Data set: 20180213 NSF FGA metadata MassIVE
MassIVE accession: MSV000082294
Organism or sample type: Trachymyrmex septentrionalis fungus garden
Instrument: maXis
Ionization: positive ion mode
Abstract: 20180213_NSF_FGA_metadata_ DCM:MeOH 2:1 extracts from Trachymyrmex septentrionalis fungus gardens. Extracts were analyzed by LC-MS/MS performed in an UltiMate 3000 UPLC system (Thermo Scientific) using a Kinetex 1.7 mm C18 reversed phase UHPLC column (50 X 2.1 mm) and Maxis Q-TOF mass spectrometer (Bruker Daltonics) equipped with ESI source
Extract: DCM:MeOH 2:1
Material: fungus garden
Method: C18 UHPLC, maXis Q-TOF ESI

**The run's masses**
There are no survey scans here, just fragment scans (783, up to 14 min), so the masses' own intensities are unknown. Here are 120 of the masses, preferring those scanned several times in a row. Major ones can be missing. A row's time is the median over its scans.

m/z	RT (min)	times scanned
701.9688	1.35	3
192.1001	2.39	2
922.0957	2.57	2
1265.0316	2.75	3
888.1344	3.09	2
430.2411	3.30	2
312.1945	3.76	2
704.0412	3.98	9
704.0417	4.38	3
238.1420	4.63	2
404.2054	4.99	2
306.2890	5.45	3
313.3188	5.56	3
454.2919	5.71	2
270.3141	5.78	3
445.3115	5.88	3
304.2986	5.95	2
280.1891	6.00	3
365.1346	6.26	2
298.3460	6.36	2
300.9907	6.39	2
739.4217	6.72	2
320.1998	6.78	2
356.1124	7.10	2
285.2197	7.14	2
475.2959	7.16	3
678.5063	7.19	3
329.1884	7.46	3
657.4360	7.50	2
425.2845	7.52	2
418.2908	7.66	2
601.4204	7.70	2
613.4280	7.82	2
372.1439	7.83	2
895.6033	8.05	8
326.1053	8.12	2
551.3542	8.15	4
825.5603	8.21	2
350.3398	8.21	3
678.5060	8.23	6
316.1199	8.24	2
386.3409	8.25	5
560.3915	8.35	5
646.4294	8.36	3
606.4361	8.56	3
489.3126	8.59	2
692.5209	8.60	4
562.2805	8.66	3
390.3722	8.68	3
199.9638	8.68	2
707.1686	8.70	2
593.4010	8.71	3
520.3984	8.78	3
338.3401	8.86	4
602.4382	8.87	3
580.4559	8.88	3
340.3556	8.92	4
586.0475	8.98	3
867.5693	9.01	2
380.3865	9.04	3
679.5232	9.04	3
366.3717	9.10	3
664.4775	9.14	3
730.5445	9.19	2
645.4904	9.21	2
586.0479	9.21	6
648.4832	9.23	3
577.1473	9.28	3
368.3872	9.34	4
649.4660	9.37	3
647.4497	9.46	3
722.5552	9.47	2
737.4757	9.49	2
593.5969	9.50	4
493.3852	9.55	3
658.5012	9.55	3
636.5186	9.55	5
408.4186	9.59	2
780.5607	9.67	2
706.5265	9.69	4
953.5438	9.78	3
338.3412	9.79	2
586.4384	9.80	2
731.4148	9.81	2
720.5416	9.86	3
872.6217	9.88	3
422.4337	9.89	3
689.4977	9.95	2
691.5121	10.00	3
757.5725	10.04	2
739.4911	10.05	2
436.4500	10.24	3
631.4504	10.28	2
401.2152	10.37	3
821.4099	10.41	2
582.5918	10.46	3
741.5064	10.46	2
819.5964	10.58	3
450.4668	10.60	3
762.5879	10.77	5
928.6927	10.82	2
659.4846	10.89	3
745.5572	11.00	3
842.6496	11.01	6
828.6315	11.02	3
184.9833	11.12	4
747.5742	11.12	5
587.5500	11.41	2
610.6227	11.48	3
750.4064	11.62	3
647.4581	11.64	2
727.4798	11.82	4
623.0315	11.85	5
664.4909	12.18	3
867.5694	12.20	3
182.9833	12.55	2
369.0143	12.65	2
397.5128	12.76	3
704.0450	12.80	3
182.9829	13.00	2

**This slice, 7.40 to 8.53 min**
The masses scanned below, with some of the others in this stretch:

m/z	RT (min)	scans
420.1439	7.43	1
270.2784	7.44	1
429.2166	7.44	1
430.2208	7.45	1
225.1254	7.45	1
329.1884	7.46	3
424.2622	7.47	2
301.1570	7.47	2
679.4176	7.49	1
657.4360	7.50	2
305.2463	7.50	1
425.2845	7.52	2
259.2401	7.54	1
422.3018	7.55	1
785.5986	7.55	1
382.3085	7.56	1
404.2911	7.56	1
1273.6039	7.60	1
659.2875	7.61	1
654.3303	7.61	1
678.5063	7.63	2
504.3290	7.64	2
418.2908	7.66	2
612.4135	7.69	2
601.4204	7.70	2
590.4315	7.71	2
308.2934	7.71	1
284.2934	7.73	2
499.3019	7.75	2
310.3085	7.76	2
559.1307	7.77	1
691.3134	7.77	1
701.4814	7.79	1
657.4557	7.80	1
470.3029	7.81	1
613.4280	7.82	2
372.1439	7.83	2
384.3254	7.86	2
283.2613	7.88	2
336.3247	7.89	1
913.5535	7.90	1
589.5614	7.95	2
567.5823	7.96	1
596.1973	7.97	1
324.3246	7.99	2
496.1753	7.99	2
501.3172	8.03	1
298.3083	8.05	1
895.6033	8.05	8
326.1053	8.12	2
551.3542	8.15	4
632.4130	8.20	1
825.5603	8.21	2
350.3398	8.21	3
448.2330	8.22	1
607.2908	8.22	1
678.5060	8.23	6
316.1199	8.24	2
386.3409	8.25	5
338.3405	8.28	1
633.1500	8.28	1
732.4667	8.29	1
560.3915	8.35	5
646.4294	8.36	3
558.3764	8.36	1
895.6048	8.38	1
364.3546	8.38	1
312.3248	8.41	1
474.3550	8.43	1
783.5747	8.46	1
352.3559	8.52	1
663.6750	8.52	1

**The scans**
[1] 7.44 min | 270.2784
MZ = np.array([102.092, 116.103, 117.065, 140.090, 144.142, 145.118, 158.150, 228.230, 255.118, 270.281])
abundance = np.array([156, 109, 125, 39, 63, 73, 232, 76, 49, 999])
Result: Ion formula probably C17H36NO+. A better scan would help confirm this.

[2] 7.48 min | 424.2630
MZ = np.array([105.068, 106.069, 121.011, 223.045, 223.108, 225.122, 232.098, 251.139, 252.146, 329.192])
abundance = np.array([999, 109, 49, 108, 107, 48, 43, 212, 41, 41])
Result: C30H34NO+; most likely C30H30O as [M+NH4]+. No structure assigned. A better scan would help confirm this. Estimated probability 0.80.
Ranked candidates for C30H30O [M+NH4]+:
0.16 2,4,5-tris(1-phenylethyl)phenol, CC(c1ccccc1)c1cc(C(C)c2ccccc2)c(C(C)c2ccccc2)cc1O
0.14 2,3,6-tris(1-phenylethyl)phenol, CC(c1ccccc1)c1ccc(C(C)c2ccccc2)c(C(C)c2ccccc2)c1O
0.11 2,4,6-tris(1-phenylethyl)phenol, CC(c1ccccc1)c1cc(C(C)c2ccccc2)c(O)c(C(C)c2ccccc2)c1
0.04 2,3,5-tris(1-phenylethyl)phenol, CC(c1ccccc1)c1cc(O)c(C(C)c2ccccc2)c(C(C)c2ccccc2)c1
0.03 3,4,5-tris(1-phenylethyl)phenol, CC(c1ccccc1)c1cc(O)cc(C(C)c2ccccc2)c1C(C)c1ccccc1
0.52 other
Assigned peaks:
329.192 C24H25O+ (loss of C6H9N)
105.068 C8H9+

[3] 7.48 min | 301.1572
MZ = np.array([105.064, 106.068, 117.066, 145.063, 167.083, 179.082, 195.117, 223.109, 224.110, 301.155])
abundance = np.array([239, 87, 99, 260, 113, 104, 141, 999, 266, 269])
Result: Losses from the precursor: C6H6 to 223.109. By mass alone: 105.064 C3H9N2O2+. Formula candidates: C14H25N2O3S+, score 0.28. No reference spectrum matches.

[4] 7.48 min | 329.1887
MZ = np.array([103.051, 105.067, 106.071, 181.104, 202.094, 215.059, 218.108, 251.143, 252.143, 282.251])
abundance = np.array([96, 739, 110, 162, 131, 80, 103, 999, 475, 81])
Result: Losses from the precursor: C6H6 to 251.143. Formula candidates: C16H29N2O3S+, score 0.31. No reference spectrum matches.

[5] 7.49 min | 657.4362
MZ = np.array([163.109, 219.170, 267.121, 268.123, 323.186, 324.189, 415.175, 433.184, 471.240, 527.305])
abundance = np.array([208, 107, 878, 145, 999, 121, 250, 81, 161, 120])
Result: [M+H]+ of C39H60O8; best candidate, uncertain: CC(C)(C)c1cc(CCC(=O)OCC(CO)(CO)COC(=O)CCc2cc(C(C)(C)C)c(O)c(C(C)(C)C)c2)cc(C(C)(C)C)c1O. Estimated probability 0.63. Class: Benzene and substituted derivatives.
Ranked candidates for C39H60O8 [M+H]+:
0.63 CC(C)(C)c1cc(CCC(=O)OCC(CO)(CO)COC(=O)CCc2cc(C(C)(C)C)c(O)c(C(C)(C)C)c2)cc(C(C)(C)C)c1O
0.07 CC(C)(C)c1cc(CCC(=O)OCC(C)(COC(=O)CCc2cc(C(C)(C)C)c(O)c(C(C)(C)C)c2)C(O)O)cc(C(C)(C)C)c1O
0.30 other
Assigned peaks:
471.240 C27H35O7+
433.184 C23H29O8+
415.175 C23H27O7+
323.186 C18H27O5+
267.121 C14H19O5+

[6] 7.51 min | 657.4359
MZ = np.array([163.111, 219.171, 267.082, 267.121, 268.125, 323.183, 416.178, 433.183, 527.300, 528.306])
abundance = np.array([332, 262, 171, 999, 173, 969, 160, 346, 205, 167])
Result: [M+H]+ of C39H60O8; best candidate, uncertain: CC(C)(C)c1cc(CCC(=O)OCC(CO)(CO)COC(=O)CCc2cc(C(C)(C)C)c(O)c(C(C)(C)C)c2)cc(C(C)(C)C)c1O. Estimated probability 0.59. Class: Benzene and substituted derivatives.
Ranked candidates for C39H60O8 [M+H]+:
0.59 CC(C)(C)c1cc(CCC(=O)OCC(CO)(CO)COC(=O)CCc2cc(C(C)(C)C)c(O)c(C(C)(C)C)c2)cc(C(C)(C)C)c1O
0.07 CC(C)(C)c1cc(CCC(=O)OCC(C)(COC(=O)CCc2cc(C(C)(C)C)c(O)c(C(C)(C)C)c2)C(O)O)cc(C(C)(C)C)c1O
0.34 other
Assigned peaks:
527.300 C31H43O7+
433.183 C23H29O8+
323.183 C18H27O5+
267.121 C14H19O5+
267.082 C20H11O+
163.111 C11H15O+

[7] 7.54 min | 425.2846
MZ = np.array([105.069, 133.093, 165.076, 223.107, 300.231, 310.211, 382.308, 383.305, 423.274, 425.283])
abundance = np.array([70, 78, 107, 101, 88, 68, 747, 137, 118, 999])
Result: Ion formula probably C22H42NaO6+. Another ion of the same compound would help confirm this.

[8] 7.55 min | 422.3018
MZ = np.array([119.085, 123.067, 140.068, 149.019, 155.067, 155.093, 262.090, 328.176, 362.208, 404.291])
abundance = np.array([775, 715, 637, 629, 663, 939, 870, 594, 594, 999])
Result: Losses from the precursor: H2O to 404.291. Formula: undetermined. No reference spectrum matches.

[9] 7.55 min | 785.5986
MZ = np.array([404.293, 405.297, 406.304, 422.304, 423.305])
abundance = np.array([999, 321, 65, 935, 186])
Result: C52H78N2NaO2+; most likely C26H39NO as [2M+Na]+. No structure assigned. Another ion of the same compound would help confirm this. Estimated probability 0.81.
Assigned peaks:
406.304 C26H41NNaO+

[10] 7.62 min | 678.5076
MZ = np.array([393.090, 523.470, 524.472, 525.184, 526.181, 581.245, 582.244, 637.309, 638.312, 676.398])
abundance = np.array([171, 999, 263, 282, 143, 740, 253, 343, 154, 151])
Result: Ion formula probably C36H73NO8P+. Some main peaks are unassigned, so the spectrum may be mixed.

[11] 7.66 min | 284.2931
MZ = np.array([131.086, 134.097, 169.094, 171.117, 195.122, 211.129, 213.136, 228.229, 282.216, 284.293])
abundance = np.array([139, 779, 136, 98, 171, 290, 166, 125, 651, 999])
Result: Ion formula probably C18H38NO+.

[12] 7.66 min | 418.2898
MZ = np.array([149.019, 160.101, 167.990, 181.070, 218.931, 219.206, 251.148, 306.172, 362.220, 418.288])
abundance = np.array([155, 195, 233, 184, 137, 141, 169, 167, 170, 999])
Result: Ion formula probably C23H41NNaO4+. Another ion of the same compound would help confirm this.

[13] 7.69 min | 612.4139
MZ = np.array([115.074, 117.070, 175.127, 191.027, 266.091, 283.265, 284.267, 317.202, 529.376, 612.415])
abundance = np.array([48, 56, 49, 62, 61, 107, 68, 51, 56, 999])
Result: By mass alone: 117.070 C9H9+. Formula: undetermined. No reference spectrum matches.

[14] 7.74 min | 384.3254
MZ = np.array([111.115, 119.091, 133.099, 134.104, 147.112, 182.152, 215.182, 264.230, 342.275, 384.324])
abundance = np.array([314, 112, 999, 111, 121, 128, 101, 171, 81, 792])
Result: Ion formula probably C26H42NO+. A better scan would help confirm this. Some main peaks are unassigned, so the spectrum may be mixed.

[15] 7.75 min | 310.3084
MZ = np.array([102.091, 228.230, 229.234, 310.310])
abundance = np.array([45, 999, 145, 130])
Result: C20H40NO+; most likely C20H39NO as [M+H]+. No structure assigned. A better scan would help confirm this. Estimated probability 0.86.
Ranked candidates for C20H39NO [M+H]+:
0.42 N-cyclohexyltetradecanamide, CCCCCCCCCCCCCC(=O)NC1CCCCC1
0.58 other
Assigned peaks:
310.310 precursor
228.230 C14H30NO+ (loss of C6H10)
102.091 C5H12NO+

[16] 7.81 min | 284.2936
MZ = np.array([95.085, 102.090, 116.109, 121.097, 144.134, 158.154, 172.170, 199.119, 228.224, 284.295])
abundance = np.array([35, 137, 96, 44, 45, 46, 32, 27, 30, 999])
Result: C18H38NO+; most likely C18H37NO as [M+H]+. No structure assigned.

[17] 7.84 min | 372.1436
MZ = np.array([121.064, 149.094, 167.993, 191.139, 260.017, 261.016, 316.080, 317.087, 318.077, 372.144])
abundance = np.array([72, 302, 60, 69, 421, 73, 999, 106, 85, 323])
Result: C21H26NOS2+; most likely C21H25NOS2 as [M+H]+. No structure assigned. Estimated probability 0.88.
Ranked candidates for C21H25NOS2 [M+H]+:
0.19 CC(C)(C)c1cc(Sc2nc3ccccc3s2)cc(C(C)(C)C)c1O (in silico)
0.04 CC(C)(C)c1cc(Sc2nc3ccccc3s2)c(O)c(C(C)(C)C)c1 (in silico)
0.77 other
Assigned peaks:
372.144 precursor
316.080 C17H18NOS2+ (loss of C4H8)
167.993 C7H6NS2+
121.064 C8H9O+

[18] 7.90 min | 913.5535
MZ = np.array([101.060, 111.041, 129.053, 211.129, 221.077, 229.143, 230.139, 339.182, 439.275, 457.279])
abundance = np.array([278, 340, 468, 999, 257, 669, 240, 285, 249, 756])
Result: Ion formula probably C48H81O16+. Another ion of the same compound would help confirm this. Some main peaks are unassigned, so the spectrum may be mixed.

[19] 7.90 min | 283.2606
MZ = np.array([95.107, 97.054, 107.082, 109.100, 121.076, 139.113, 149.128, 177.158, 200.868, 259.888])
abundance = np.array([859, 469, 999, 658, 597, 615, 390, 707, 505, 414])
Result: Ion formula probably C18H35O2+. A better scan would help confirm this. Some main peaks are unassigned, so the spectrum may be mixed.

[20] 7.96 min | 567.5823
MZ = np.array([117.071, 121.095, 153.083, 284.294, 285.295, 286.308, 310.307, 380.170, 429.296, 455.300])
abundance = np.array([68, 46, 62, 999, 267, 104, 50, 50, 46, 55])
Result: Ion formula probably C36H75N2O2+. Estimated probability 0.60.
Assigned peaks:
310.307 C20H40NO+
286.308 C18H40NO+
284.294 C18H38NO+
117.071 C9H9+

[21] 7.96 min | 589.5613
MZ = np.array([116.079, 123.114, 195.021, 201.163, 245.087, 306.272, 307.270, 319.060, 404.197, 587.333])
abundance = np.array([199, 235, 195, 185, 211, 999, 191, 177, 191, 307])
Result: Formula: undetermined. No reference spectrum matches.

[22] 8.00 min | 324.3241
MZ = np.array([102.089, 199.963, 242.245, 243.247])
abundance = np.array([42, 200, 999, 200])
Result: C21H42NO+; most likely C21H41NO as [M+H]+. No structure assigned. A better scan would help confirm this. Estimated probability 0.89.
Assigned peaks:
242.245 C15H32NO+ (loss of C6H10)

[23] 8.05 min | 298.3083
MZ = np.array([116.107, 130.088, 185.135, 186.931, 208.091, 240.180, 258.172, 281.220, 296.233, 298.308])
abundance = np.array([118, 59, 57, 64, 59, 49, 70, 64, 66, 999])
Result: Tentatively Tridemorph, CCCCCCCCCCCCCN1CC(C)OC(C)C1 or a related isomer (C19H39NO, [M+H]+).

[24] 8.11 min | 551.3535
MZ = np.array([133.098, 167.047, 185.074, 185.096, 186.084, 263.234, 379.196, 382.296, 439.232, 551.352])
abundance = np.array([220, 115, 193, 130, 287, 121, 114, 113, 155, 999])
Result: Ion formula probably C29H52NaO8+. A better scan would help confirm this.

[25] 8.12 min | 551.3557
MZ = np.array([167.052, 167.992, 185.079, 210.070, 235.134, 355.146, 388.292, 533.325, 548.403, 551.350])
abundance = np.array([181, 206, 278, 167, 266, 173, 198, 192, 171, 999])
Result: Ion formula probably C29H52NaO8+. A better scan would help confirm this.

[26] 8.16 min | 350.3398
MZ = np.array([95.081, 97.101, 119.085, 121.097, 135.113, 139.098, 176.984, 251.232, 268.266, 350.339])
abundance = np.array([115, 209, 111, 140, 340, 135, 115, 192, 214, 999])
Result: By mass alone: 97.101 C7H13+. Formula: undetermined. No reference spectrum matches.

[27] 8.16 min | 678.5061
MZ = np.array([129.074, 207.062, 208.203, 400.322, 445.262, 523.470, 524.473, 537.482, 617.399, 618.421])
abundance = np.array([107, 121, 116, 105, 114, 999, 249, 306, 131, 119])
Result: phosphatidylethanolamine; PE 31:0; C36H72NO8P; [M+H]+.
Assigned peaks:
523.470 C33H63O4+

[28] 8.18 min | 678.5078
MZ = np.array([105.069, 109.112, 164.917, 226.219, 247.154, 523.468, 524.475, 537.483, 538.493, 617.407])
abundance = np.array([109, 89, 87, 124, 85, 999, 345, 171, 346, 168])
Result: Ion formula probably C36H73NO8P+. Estimated probability 0.82.
Assigned peaks:
537.483 C34H65O4+
523.468 C33H63O4+
247.154 C12H23O5+
105.069 C8H9+

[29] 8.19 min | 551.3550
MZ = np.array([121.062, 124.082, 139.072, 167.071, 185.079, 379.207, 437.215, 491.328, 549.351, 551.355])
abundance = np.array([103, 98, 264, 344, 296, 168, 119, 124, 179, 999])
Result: Ion formula probably C29H52NaO8+. A better scan would help confirm this.

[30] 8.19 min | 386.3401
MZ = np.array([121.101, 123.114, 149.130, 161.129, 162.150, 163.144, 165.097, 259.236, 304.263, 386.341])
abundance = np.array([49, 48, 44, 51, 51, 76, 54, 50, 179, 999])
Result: Composition C26H44NO+; not identified further.

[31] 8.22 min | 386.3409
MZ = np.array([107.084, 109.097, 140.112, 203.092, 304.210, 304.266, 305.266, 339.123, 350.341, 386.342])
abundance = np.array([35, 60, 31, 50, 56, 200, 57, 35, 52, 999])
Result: Ion formula probably C26H44NO+. A better scan would help confirm this.

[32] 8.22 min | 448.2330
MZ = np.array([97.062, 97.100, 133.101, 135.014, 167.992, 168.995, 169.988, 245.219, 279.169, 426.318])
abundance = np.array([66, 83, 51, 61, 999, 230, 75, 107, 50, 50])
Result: By mass alone: 133.101 C10H13+, 97.100 C7H13+. Formula: undetermined. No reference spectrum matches.

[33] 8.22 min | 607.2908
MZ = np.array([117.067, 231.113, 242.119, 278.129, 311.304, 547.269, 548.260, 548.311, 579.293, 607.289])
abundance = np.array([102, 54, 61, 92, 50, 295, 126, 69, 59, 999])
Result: Losses from the precursor: CO to 579.293, C2H4O2 to 547.269. Formula: undetermined. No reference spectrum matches.

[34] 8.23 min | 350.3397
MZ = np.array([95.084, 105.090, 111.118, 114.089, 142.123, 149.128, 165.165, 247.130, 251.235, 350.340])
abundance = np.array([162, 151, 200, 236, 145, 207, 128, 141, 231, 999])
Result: By mass alone: 149.128 C6H17N2O2+, 105.090 C5H13O2+. Formula: undetermined. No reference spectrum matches.

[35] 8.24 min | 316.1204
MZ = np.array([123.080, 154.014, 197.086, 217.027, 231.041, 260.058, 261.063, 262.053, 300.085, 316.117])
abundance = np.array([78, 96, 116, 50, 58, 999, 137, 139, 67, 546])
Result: Losses from the precursor: C4H8 to 260.058. By mass alone: 154.014 C6H4NO4+. Formula: undetermined. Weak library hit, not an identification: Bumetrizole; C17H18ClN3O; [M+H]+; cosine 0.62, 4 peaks.

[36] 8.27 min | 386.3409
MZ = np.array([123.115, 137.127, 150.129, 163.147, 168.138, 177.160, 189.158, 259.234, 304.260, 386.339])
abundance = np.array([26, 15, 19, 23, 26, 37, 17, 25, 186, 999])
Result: Ion formula probably C26H44NO+.

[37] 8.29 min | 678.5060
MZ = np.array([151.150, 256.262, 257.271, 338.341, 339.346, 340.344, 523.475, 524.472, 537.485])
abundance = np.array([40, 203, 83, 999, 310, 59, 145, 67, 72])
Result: C36H73NO8P+; most likely C36H72NO8P as [M+H]+. No structure assigned. Estimated probability 0.92. Class: Glycerophospholipids.
Ranked candidates for C36H72NO8P [M+H]+:
0.26 CCCCCCCCCCCCCCCCCCCC(=O)NCCOP(=O)(O)OCC(O)COC(=O)CCCCCCCCCC
0.04 CCCCCCCCCCCCCCCC(=O)OCC(COP(=O)(O)OCCNC)OC(=O)CCCCCCCCCCCCC
0.70 other
Assigned peaks:
537.485 C34H65O4+
523.475 C33H63O4+
338.341 C22H44NO+
256.262 C16H34NO+

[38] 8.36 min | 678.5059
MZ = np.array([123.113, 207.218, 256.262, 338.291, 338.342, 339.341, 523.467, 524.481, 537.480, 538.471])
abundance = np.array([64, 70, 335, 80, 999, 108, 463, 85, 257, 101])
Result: C36H73NO8P+; most likely C36H72NO8P as [M+H]+. No structure assigned. Estimated probability 0.82.
Assigned peaks:
523.467 C33H63O4+
338.342 C22H44NO+
256.262 C16H34NO+

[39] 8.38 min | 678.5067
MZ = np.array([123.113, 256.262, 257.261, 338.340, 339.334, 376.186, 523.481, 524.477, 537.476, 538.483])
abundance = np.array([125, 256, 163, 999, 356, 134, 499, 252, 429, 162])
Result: Ion formula probably C36H73NO8P+. Estimated probability 0.65.
Assigned peaks:
538.483 C33H64NO4+
338.340 C22H44NO+
256.262 C16H34NO+

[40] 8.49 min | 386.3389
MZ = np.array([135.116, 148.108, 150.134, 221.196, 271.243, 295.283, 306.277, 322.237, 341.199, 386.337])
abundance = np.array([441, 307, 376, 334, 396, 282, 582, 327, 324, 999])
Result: Formula candidates: C26H44NO+, score 0.19. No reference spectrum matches.

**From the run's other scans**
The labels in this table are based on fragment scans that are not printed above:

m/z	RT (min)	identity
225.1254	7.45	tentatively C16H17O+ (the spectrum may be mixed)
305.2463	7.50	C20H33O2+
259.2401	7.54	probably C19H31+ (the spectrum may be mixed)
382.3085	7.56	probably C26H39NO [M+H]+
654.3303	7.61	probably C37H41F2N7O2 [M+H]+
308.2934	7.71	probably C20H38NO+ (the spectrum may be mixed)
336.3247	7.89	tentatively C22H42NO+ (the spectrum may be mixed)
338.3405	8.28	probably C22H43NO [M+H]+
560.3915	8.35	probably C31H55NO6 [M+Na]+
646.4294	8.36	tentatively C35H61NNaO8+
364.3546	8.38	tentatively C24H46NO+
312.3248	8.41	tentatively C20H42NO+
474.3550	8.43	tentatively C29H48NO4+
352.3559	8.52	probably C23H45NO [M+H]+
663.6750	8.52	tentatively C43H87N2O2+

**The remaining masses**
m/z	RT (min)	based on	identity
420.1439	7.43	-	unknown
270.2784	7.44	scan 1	tentatively C17H36NO+
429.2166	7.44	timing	probably [M+Na]+ of the molecule that gives 424.2622 (C30H30O)
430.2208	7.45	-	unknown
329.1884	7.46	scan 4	unknown
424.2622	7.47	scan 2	probably C30H30O [M+NH4]+
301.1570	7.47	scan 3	unknown
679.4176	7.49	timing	probably [M+Na]+ of the molecule that gives 657.4360 (C39H60O8), usually a lab contaminant
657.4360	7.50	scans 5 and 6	tentatively CC(C)(C)c1cc(CCC(=O)OCC(CO)(CO)COC(=O)CCc2cc(C(C)(C)C)c(O)c(C(C)(C)C)c2)cc(C(C)(C)C)c1O, C39H60O8 [M+H]+, usually a lab contaminant
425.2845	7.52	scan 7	tentatively C22H42NaO6+
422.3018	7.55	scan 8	unknown
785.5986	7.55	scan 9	probably C26H39NO [2M+Na]+
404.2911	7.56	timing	probably [M+Na]+ of the molecule that gives 382.3085 (C26H39NO)
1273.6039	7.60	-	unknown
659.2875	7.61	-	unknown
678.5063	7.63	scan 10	tentatively C36H73NO8P+ (the spectrum may be mixed)
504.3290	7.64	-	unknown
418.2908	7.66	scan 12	tentatively C23H41NNaO4+
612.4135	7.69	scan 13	unknown
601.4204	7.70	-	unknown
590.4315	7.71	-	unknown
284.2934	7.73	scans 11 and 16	probably C18H37NO [M+H]+
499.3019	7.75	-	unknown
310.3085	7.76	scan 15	probably C20H39NO [M+H]+
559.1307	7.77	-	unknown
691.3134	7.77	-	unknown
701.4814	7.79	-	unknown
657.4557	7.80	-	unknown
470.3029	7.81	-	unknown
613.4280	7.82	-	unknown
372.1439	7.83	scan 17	probably C21H25NOS2 [M+H]+
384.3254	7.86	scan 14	tentatively C26H42NO+ (the spectrum may be mixed)
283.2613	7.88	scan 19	tentatively C18H35O2+ (the spectrum may be mixed)
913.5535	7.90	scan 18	tentatively C48H81O16+ (the spectrum may be mixed)
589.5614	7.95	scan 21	unknown
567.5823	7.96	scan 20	tentatively C36H75N2O2+
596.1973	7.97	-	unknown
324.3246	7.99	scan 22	probably C21H41NO [M+H]+
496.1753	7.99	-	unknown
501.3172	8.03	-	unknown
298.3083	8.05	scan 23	tentatively Tridemorph or an isomer, C19H39NO [M+H]+
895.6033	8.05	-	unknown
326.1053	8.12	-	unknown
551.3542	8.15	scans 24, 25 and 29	tentatively C29H52NaO8+
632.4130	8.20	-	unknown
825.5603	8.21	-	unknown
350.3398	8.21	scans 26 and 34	unknown
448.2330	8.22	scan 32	unknown
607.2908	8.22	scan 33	unknown
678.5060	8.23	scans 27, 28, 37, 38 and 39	PE 31:0, C36H72NO8P [M+H]+
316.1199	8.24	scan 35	unknown
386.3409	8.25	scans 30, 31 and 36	probably C26H44NO+
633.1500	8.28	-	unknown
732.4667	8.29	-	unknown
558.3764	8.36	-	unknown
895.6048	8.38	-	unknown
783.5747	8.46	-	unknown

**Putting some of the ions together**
- At 7.47 min, 2 masses probably come from one molecule, C30H30O: 424.2622 [M+NH4]+ and 429.2166 [M+Na]+.
- At 7.50 min, 2 masses probably come from one molecule, tentatively CC(C)(C)c1cc(CCC(=O)OCC(CO)(CO)COC(=O)CCc2cc(C(C)(C)C)c(O)c(C(C)(C)C)c2)cc(C(C)(C)C)c1O (C39H60O8), usually a lab contaminant: 657.4360 [M+H]+ and 679.4176 [M+Na]+.
- At 7.56 min, 2 masses probably come from one molecule, C26H39NO: 382.3085 [M+H]+ and 404.2911 [M+Na]+.